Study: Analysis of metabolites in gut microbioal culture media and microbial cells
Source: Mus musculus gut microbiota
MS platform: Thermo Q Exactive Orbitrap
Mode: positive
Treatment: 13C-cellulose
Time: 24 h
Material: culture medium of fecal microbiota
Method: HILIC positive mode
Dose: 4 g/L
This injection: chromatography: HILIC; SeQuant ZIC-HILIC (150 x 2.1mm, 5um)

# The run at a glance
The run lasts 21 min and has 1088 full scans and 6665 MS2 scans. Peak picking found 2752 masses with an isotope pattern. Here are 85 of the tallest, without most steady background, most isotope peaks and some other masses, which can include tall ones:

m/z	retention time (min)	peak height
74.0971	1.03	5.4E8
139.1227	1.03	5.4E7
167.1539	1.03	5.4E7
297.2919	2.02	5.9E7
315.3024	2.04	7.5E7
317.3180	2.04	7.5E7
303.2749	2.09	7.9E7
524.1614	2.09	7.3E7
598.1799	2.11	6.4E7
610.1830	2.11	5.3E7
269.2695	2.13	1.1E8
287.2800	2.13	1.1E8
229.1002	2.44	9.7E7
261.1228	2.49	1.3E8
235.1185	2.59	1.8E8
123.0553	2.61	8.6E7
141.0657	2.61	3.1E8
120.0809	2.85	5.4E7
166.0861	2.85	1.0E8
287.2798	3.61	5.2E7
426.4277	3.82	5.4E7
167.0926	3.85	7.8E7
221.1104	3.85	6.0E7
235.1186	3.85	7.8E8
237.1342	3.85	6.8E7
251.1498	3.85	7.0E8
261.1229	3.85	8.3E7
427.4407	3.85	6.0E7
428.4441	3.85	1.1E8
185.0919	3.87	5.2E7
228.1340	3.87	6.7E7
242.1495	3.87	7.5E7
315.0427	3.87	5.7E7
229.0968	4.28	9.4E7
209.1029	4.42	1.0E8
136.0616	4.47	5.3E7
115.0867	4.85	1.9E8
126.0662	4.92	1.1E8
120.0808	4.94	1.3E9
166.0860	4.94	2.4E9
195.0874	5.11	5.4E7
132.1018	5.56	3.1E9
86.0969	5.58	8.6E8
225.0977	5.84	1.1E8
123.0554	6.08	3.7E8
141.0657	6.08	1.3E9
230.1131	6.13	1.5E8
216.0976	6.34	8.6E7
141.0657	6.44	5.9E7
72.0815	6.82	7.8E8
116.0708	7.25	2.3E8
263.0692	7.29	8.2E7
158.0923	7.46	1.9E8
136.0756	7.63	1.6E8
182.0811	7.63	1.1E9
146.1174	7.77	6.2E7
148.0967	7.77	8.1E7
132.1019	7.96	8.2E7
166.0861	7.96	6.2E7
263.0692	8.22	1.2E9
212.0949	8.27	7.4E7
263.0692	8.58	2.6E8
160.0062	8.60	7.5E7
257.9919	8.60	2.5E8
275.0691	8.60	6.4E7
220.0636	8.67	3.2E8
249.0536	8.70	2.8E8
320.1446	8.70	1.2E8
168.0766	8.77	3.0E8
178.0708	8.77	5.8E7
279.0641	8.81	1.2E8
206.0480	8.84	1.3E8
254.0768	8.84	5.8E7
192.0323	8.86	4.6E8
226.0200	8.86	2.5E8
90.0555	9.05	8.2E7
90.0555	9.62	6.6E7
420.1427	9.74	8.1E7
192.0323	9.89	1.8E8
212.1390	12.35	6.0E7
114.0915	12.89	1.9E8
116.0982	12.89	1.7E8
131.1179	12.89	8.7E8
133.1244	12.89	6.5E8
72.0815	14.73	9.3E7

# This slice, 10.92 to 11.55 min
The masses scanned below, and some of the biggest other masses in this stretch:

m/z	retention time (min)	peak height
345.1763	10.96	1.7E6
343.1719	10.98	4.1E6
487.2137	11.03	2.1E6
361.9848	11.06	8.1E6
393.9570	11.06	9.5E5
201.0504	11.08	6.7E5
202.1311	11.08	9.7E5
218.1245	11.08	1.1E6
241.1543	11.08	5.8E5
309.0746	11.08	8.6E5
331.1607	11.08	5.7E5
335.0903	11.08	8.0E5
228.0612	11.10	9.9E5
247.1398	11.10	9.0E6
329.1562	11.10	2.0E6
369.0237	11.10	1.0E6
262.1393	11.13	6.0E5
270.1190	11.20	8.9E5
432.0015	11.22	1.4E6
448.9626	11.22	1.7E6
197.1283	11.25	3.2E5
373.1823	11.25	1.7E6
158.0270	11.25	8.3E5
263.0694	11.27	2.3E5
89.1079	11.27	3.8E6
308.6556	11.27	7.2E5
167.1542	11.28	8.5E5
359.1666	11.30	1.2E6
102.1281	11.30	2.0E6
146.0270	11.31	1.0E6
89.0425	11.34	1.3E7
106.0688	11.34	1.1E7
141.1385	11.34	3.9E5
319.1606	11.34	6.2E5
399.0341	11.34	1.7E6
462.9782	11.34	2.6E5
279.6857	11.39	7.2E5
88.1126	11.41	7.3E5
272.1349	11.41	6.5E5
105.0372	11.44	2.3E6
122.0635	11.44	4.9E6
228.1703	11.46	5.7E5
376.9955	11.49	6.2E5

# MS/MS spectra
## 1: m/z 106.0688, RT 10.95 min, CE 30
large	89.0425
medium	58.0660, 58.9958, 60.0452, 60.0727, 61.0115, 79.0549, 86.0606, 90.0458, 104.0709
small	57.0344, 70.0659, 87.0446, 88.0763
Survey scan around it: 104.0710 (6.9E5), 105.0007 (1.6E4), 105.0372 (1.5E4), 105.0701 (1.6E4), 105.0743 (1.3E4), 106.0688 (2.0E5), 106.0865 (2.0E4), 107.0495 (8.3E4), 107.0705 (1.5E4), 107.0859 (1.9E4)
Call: Ion formula C4H12NS+; adduct and structure open. Another ion of the same compound would help confirm this. Estimated probability 0.90.
Peak formulas, by exact mass: 89.0425: C4H9S+ loss of NH3; 61.0115: C2H5S+ loss of C2H7N

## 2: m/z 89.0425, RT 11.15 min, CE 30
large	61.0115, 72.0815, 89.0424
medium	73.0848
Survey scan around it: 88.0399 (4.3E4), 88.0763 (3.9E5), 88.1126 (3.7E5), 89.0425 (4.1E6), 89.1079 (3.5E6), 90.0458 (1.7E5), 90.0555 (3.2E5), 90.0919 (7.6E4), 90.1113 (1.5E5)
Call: Elutes with scan 1, which has this ion among its fragments, so it may be a piece formed before the scan. Going by this scan only: Precursor loses C2H4 to 61.0115.

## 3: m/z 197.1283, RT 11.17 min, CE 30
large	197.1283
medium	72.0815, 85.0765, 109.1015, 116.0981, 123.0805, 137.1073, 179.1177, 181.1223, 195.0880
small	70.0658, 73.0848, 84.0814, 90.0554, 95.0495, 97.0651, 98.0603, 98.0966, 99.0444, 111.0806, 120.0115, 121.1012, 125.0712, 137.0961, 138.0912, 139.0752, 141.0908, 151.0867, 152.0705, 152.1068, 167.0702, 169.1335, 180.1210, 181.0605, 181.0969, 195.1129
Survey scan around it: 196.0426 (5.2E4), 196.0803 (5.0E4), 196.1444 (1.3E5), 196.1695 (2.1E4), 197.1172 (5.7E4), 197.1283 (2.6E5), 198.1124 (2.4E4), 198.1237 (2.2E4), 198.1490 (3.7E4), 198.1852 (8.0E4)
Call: Ion formula C10H17N2O2+; adduct and structure open. Estimated probability 1.00.
Peak formulas, by exact mass: 197.1283: precursor; 181.0969: C9H13N2O2+ loss of CH4; 179.1177: C10H15N2O+ loss of H2O; 169.1335: C9H17N2O+ loss of CO; 152.1068: C9H14NO+ loss of CH3NO; 152.0705: C8H10NO2+ loss of C2H7N; 151.0867: C8H11N2O+ loss of C2H6O; 141.0908: C8H13O2+ loss of C2H4N2; 139.0752: C8H11O2+ loss of C2H6N2; 138.0912: C8H12NO+ loss of C2H5NO; 137.1073: C8H13N2+ loss of C2H4O2; 137.0961: C9H13O+ loss of CH4N2O; 125.0712: C6H9N2O+ loss of C4H8O; 123.0805: C8H11O+ loss of C2H6N2O; 121.1012: C9H13+ loss of CH4N2O2; 111.0806: C7H11O+ loss of C3H6N2O; 109.1015: C8H13+ loss of C2H4N2O2; 99.0444: C5H7O2+ loss of C5H10N2; 98.0966: C6H12N+ loss of C4H5NO2; 98.0603: C5H8NO+ loss of C5H9NO; 97.0651: C6H9O+; 95.0495: C6H7O+; 90.0554: C3H8NO2+; 85.0765: C4H9N2+; 84.0814: C5H10N+; 72.0815: C4H10N+; 70.0658: C4H8N+

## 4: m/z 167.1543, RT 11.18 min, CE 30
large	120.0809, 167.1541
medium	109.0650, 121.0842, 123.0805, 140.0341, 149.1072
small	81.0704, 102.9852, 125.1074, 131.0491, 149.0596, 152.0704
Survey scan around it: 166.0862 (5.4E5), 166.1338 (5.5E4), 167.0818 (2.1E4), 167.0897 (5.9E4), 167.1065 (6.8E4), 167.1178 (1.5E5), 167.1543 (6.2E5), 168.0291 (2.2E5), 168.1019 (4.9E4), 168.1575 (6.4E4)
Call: Tentative composition C10H19N2+. The call may need more than this one scan.

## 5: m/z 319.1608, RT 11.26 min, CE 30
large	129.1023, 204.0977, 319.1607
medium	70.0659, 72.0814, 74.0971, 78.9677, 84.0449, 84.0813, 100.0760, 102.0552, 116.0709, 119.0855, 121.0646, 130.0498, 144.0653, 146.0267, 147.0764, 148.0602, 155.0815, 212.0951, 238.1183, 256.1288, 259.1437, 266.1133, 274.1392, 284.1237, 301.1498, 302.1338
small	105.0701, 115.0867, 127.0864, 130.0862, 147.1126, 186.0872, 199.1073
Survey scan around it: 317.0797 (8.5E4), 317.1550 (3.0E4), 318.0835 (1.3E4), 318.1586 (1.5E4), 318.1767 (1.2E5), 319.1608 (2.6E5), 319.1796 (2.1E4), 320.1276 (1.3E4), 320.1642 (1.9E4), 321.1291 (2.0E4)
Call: C12H23N4O6+; most likely C12H22N4O6 as [M+H]+. No structure assigned. Estimated probability 0.91. Likely class: Carboxylic acids and derivatives.
Peak formulas, by exact mass: 319.1607: precursor; 302.1338: C12H20N3O6+ loss of NH3; 301.1498: C12H21N4O5+ loss of H2O; 284.1237: C12H18N3O5+ loss of H2O + NH3; 274.1392: C11H20N3O5+ loss of CH3NO; 266.1133: C12H16N3O4+ loss of 2 H2O + NH3; 256.1288: C11H18N3O4+ loss of CH5NO2; 238.1183: C11H16N3O3+; 204.0977: C7H14N3O4+; 199.1073: C9H15N2O3+; 186.0872: C7H12N3O3+; 155.0815: C7H11N2O2+; 148.0602: C5H10NO4+; 147.1126: C6H15N2O2+; 147.0764: C5H11N2O3+; 144.0653: C6H10NO3+; 130.0862: C6H12NO2+; 130.0498: C5H8NO3+; 129.1023: C6H13N2O+; 127.0864: C6H11N2O+; 121.0646: C8H9O+; 119.0855: C9H11+; 116.0709: C5H10NO2+; 115.0867: C5H11N2O+; 105.0701: C8H9+; 102.0552: C4H8NO2+; 100.0760: C5H10NO+; 84.0813: C5H10N+; 84.0449: C4H6NO+; 74.0971: C4H12N+; 72.0814: C4H10N+; 70.0659: C4H8N+

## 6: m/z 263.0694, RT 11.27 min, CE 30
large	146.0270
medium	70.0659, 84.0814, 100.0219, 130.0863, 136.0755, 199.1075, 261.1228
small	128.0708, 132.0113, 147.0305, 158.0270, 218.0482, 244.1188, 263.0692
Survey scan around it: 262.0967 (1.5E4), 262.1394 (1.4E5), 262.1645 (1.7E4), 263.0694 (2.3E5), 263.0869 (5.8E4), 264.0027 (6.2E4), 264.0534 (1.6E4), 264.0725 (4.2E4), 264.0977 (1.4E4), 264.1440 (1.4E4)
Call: C9H15N2O5S+; most likely C9H14N2O5S as [M+H]+. No structure assigned. Estimated probability 0.84. Likely class: Carboxylic acids and derivatives.
Peak formulas, by exact mass: 263.0692: precursor; 199.1075: C9H15N2O3+ loss of O2S; 146.0270: C5H8NO2S+; 136.0755: C8H10NO+; 130.0863: C6H12NO2+; 100.0219: C4H6NS+; 84.0814: C5H10N+; 70.0659: C4H8N+

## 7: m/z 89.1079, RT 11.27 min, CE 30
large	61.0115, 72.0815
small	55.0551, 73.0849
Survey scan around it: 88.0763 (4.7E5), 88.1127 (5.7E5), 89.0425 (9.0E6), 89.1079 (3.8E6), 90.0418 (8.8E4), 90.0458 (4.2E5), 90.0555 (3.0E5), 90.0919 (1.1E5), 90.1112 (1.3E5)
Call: Precursor loses NH3 to 72.0815. Small ions: 72.0815 C4H10N+. The spectrum may be mixed.

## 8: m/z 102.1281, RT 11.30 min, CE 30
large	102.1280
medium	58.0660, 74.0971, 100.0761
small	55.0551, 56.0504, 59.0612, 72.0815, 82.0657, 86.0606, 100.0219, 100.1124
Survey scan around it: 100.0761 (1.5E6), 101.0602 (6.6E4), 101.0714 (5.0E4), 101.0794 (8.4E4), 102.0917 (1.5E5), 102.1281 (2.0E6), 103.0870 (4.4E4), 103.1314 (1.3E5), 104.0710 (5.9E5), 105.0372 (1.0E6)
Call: Tentative composition C6H16N+.

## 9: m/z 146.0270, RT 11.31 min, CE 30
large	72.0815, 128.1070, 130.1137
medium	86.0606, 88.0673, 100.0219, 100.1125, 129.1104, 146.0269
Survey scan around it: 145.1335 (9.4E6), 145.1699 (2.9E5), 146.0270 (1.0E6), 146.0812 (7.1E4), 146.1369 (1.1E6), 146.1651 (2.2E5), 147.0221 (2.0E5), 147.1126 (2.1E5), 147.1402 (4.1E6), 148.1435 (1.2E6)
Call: Ion formula C5H8NO2S+; adduct and structure open. May be an in-source fragment. Much of the strong signal is not assigned to this ion. The spectrum may be mixed.

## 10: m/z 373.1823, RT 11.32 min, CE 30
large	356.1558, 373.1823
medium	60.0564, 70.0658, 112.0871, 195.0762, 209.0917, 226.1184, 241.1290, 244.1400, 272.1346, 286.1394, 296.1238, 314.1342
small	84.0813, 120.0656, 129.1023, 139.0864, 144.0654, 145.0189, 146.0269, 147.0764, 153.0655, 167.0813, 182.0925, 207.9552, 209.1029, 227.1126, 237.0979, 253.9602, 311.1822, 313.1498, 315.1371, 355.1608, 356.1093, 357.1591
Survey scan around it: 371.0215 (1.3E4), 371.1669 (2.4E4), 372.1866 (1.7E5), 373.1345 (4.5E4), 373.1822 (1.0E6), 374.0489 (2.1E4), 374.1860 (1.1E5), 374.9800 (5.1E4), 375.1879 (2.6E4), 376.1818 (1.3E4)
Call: Precursor loses NH3 to 356.1558, C5H7NO3 to 244.1400. Ranked ion formulas (unconfirmed): C14H25N6O6+, score 0.53. If right, neutral C14H24N6O6, [M+H]+. If C14H25N6O6+: assigned ions: 356.1558 C14H22N5O6+, 314.1342 C13H20N3O6+, 313.1498 C13H21N4O5+, 311.1822 C13H23N6O3+, 296.1238 C13H18N3O5+, 286.1394 C12H20N3O5+, 272.1346 C10H18N5O4+, 244.1400 C9H18N5O3+, 241.1290 C10H17N4O3+, 237.0979 C10H13N4O3+, 226.1184 C10H16N3O3+, 209.0917 C10H13N2O3+, 195.0762 C9H11N2O3+, 182.0925 C8H12N3O2+, 167.0813 C8H11N2O2+, 153.0655 C7H9N2O2+, 147.0764 C5H11N2O3+, 144.0654 C6H10NO3+, 139.0864 C7H11N2O+, 129.1023 C6H13N2O+, 120.0656 C4H10NO3+, 112.0871 C5H10N3+, 84.0813 C5H10N+, 70.0658 C4H8N+.

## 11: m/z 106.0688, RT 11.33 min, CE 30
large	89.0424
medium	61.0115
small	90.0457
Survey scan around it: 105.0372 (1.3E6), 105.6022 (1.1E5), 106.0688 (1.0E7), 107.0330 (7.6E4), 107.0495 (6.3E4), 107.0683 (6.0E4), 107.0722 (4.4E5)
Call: Ion formula C4H12NS+; adduct and structure open. Estimated probability 1.00. Likely class: Thioethers.
Peak formulas, by exact mass: 89.0424: C4H9S+ loss of NH3; 61.0115: C2H5S+ loss of C2H7N

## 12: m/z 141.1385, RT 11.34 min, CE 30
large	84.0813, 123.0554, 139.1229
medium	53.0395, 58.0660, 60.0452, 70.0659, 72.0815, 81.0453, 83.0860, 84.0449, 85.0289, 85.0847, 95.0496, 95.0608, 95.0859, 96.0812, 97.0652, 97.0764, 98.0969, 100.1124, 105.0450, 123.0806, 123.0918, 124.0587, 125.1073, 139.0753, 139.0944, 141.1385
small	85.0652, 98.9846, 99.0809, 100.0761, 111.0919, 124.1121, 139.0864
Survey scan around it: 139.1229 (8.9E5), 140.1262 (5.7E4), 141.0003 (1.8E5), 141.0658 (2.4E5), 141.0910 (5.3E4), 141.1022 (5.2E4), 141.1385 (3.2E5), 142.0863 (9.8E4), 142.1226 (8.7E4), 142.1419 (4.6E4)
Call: C8H17N2+; most likely C8H16N2 as [M+H]+. No structure assigned. The spectrum may be mixed.

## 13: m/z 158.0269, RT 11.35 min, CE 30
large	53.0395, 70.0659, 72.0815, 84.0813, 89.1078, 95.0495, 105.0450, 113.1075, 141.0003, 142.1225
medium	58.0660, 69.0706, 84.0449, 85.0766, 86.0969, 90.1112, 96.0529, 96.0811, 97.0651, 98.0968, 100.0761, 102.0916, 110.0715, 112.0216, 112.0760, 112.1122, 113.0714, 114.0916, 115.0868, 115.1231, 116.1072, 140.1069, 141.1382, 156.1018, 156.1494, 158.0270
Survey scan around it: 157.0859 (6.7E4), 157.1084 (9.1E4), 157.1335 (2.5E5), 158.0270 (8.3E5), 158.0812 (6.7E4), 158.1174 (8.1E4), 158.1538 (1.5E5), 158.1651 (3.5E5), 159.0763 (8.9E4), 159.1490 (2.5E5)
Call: Likely Benzenesulfonamide, NS(=O)(=O)c1ccccc1 or a close isomer (C6H7NO2S, [M+H]+). Much of the strong signal is not assigned to this ion.

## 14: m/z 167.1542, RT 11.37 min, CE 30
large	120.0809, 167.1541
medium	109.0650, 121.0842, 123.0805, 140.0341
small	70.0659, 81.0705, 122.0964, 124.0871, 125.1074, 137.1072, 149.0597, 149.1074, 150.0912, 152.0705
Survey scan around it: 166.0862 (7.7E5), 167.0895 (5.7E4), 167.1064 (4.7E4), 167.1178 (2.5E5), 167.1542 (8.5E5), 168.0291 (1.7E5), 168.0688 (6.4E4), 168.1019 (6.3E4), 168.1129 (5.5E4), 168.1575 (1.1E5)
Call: Ion formula C10H19N2+; adduct and structure open. Another ion of the same compound would help confirm this.

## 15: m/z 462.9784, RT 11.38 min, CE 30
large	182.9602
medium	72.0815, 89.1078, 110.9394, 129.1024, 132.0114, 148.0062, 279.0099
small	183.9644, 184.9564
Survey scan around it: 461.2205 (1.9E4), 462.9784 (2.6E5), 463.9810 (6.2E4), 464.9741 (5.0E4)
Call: Small ions: 129.1024 C6H13N2O+, 89.1078 C4H13N2+, 72.0815 C4H10N+.

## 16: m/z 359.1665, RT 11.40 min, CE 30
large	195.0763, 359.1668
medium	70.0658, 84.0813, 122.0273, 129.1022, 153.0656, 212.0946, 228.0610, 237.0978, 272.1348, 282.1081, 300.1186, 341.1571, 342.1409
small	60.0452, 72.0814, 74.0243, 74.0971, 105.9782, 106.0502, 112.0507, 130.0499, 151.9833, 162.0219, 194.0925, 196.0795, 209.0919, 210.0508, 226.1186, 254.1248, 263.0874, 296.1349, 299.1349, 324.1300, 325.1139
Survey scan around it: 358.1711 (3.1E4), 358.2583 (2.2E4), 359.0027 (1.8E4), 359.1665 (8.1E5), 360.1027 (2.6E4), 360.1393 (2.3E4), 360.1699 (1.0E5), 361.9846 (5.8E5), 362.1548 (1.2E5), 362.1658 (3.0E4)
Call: C13H23N6O6+; most likely C13H22N6O6 as [M+H]+. No structure assigned. This scan alone may not settle the call. Estimated probability 0.87.
Candidates for C13H22N6O6 [M+H]+, with the chance of each: NC(N)=NCCCC1NC(=O)C(CC(=O)NC(CO)C(=O)O)NC1=O (in silico): 0.10; not listed: 0.90
Peak formulas, by exact mass: 359.1668: precursor; 342.1409: C13H20N5O6+ loss of NH3; 341.1571: C13H21N6O5+ loss of H2O; 324.1300: C13H18N5O5+ loss of H2O + NH3; 300.1186: C12H18N3O6+ loss of CH5N3; 299.1349: C12H19N4O5+ loss of CH4N2O; 296.1349: C12H18N5O4+ loss of CH5NO2; 282.1081: C12H16N3O5+ loss of CH7N3O; 272.1348: C10H18N5O4+ loss of C3H5NO2; 254.1248: C10H16N5O3+; 237.0978: C10H13N4O3+; 228.0610: C8H10N3O5+; 226.1186: C10H16N3O3+; 210.0508: C8H8N3O4+; 209.0919: C10H13N2O3+; 195.0763: C9H11N2O3+; 194.0925: C9H12N3O2+; 153.0656: C7H9N2O2+; 130.0499: C5H8NO3+; 129.1022: C6H13N2O+; 112.0507: C4H6N3O+; 106.0502: C3H8NO3+; 84.0813: C5H10N+; 74.0971: C4H12N+; 74.0243: C2H4NO2+; 72.0814: C4H10N+; 70.0658: C4H8N+; 60.0452: C2H6NO+

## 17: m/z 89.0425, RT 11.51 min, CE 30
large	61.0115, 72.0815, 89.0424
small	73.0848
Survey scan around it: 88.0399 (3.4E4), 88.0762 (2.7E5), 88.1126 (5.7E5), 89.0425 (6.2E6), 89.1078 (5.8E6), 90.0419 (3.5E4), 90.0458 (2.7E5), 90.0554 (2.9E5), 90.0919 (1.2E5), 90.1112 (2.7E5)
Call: This mass peaks at the same time as that of scan 1, which has this ion among its fragments, so it may be a piece formed before the scan. From this scan alone: Precursor loses C2H4 to 61.0115.

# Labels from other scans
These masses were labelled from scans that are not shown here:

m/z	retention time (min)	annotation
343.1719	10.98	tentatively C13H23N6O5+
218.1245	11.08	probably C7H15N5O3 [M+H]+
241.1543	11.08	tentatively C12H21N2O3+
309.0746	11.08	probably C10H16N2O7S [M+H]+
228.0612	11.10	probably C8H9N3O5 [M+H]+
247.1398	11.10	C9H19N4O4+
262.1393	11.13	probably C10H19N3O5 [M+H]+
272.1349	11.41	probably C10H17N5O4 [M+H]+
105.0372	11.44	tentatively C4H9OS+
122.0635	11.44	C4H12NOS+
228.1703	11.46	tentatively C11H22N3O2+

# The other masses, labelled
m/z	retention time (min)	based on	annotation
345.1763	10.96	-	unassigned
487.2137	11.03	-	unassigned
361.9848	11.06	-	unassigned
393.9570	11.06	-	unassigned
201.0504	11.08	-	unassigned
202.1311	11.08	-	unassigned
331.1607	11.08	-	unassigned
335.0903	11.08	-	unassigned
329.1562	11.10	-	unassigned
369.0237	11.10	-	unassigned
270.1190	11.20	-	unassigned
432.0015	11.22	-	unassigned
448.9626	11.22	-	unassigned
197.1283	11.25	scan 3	C10H17N2O2+
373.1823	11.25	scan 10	unassigned
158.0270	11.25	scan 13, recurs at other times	likely Benzenesulfonamide or an isomer, C6H7NO2S [M+H]+ (the spectrum may be mixed) (perhaps background, or a peak's tail)
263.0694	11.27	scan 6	probably C9H14N2O5S [M+H]+
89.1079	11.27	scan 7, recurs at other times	unassigned (perhaps background, or a peak's tail)
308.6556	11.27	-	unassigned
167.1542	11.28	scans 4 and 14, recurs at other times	tentatively C10H19N2+ (perhaps background, or a peak's tail)
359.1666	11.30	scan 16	probably C13H22N6O6 [M+H]+
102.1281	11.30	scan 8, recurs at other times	tentatively C6H16N+ (perhaps background, or a peak's tail)
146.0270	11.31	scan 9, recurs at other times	probably C5H8NO2S+ (the spectrum may be mixed) (perhaps background, or a peak's tail)
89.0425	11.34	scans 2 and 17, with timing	probably an in-source fragment of the molecule that gives 106.0688 (C4H12NS+)
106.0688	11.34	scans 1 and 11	probably C4H12NS+
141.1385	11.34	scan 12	probably C8H16N2 [M+H]+ (the spectrum may be mixed)
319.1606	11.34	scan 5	probably C12H22N4O6 [M+H]+
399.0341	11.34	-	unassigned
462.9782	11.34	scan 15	unassigned
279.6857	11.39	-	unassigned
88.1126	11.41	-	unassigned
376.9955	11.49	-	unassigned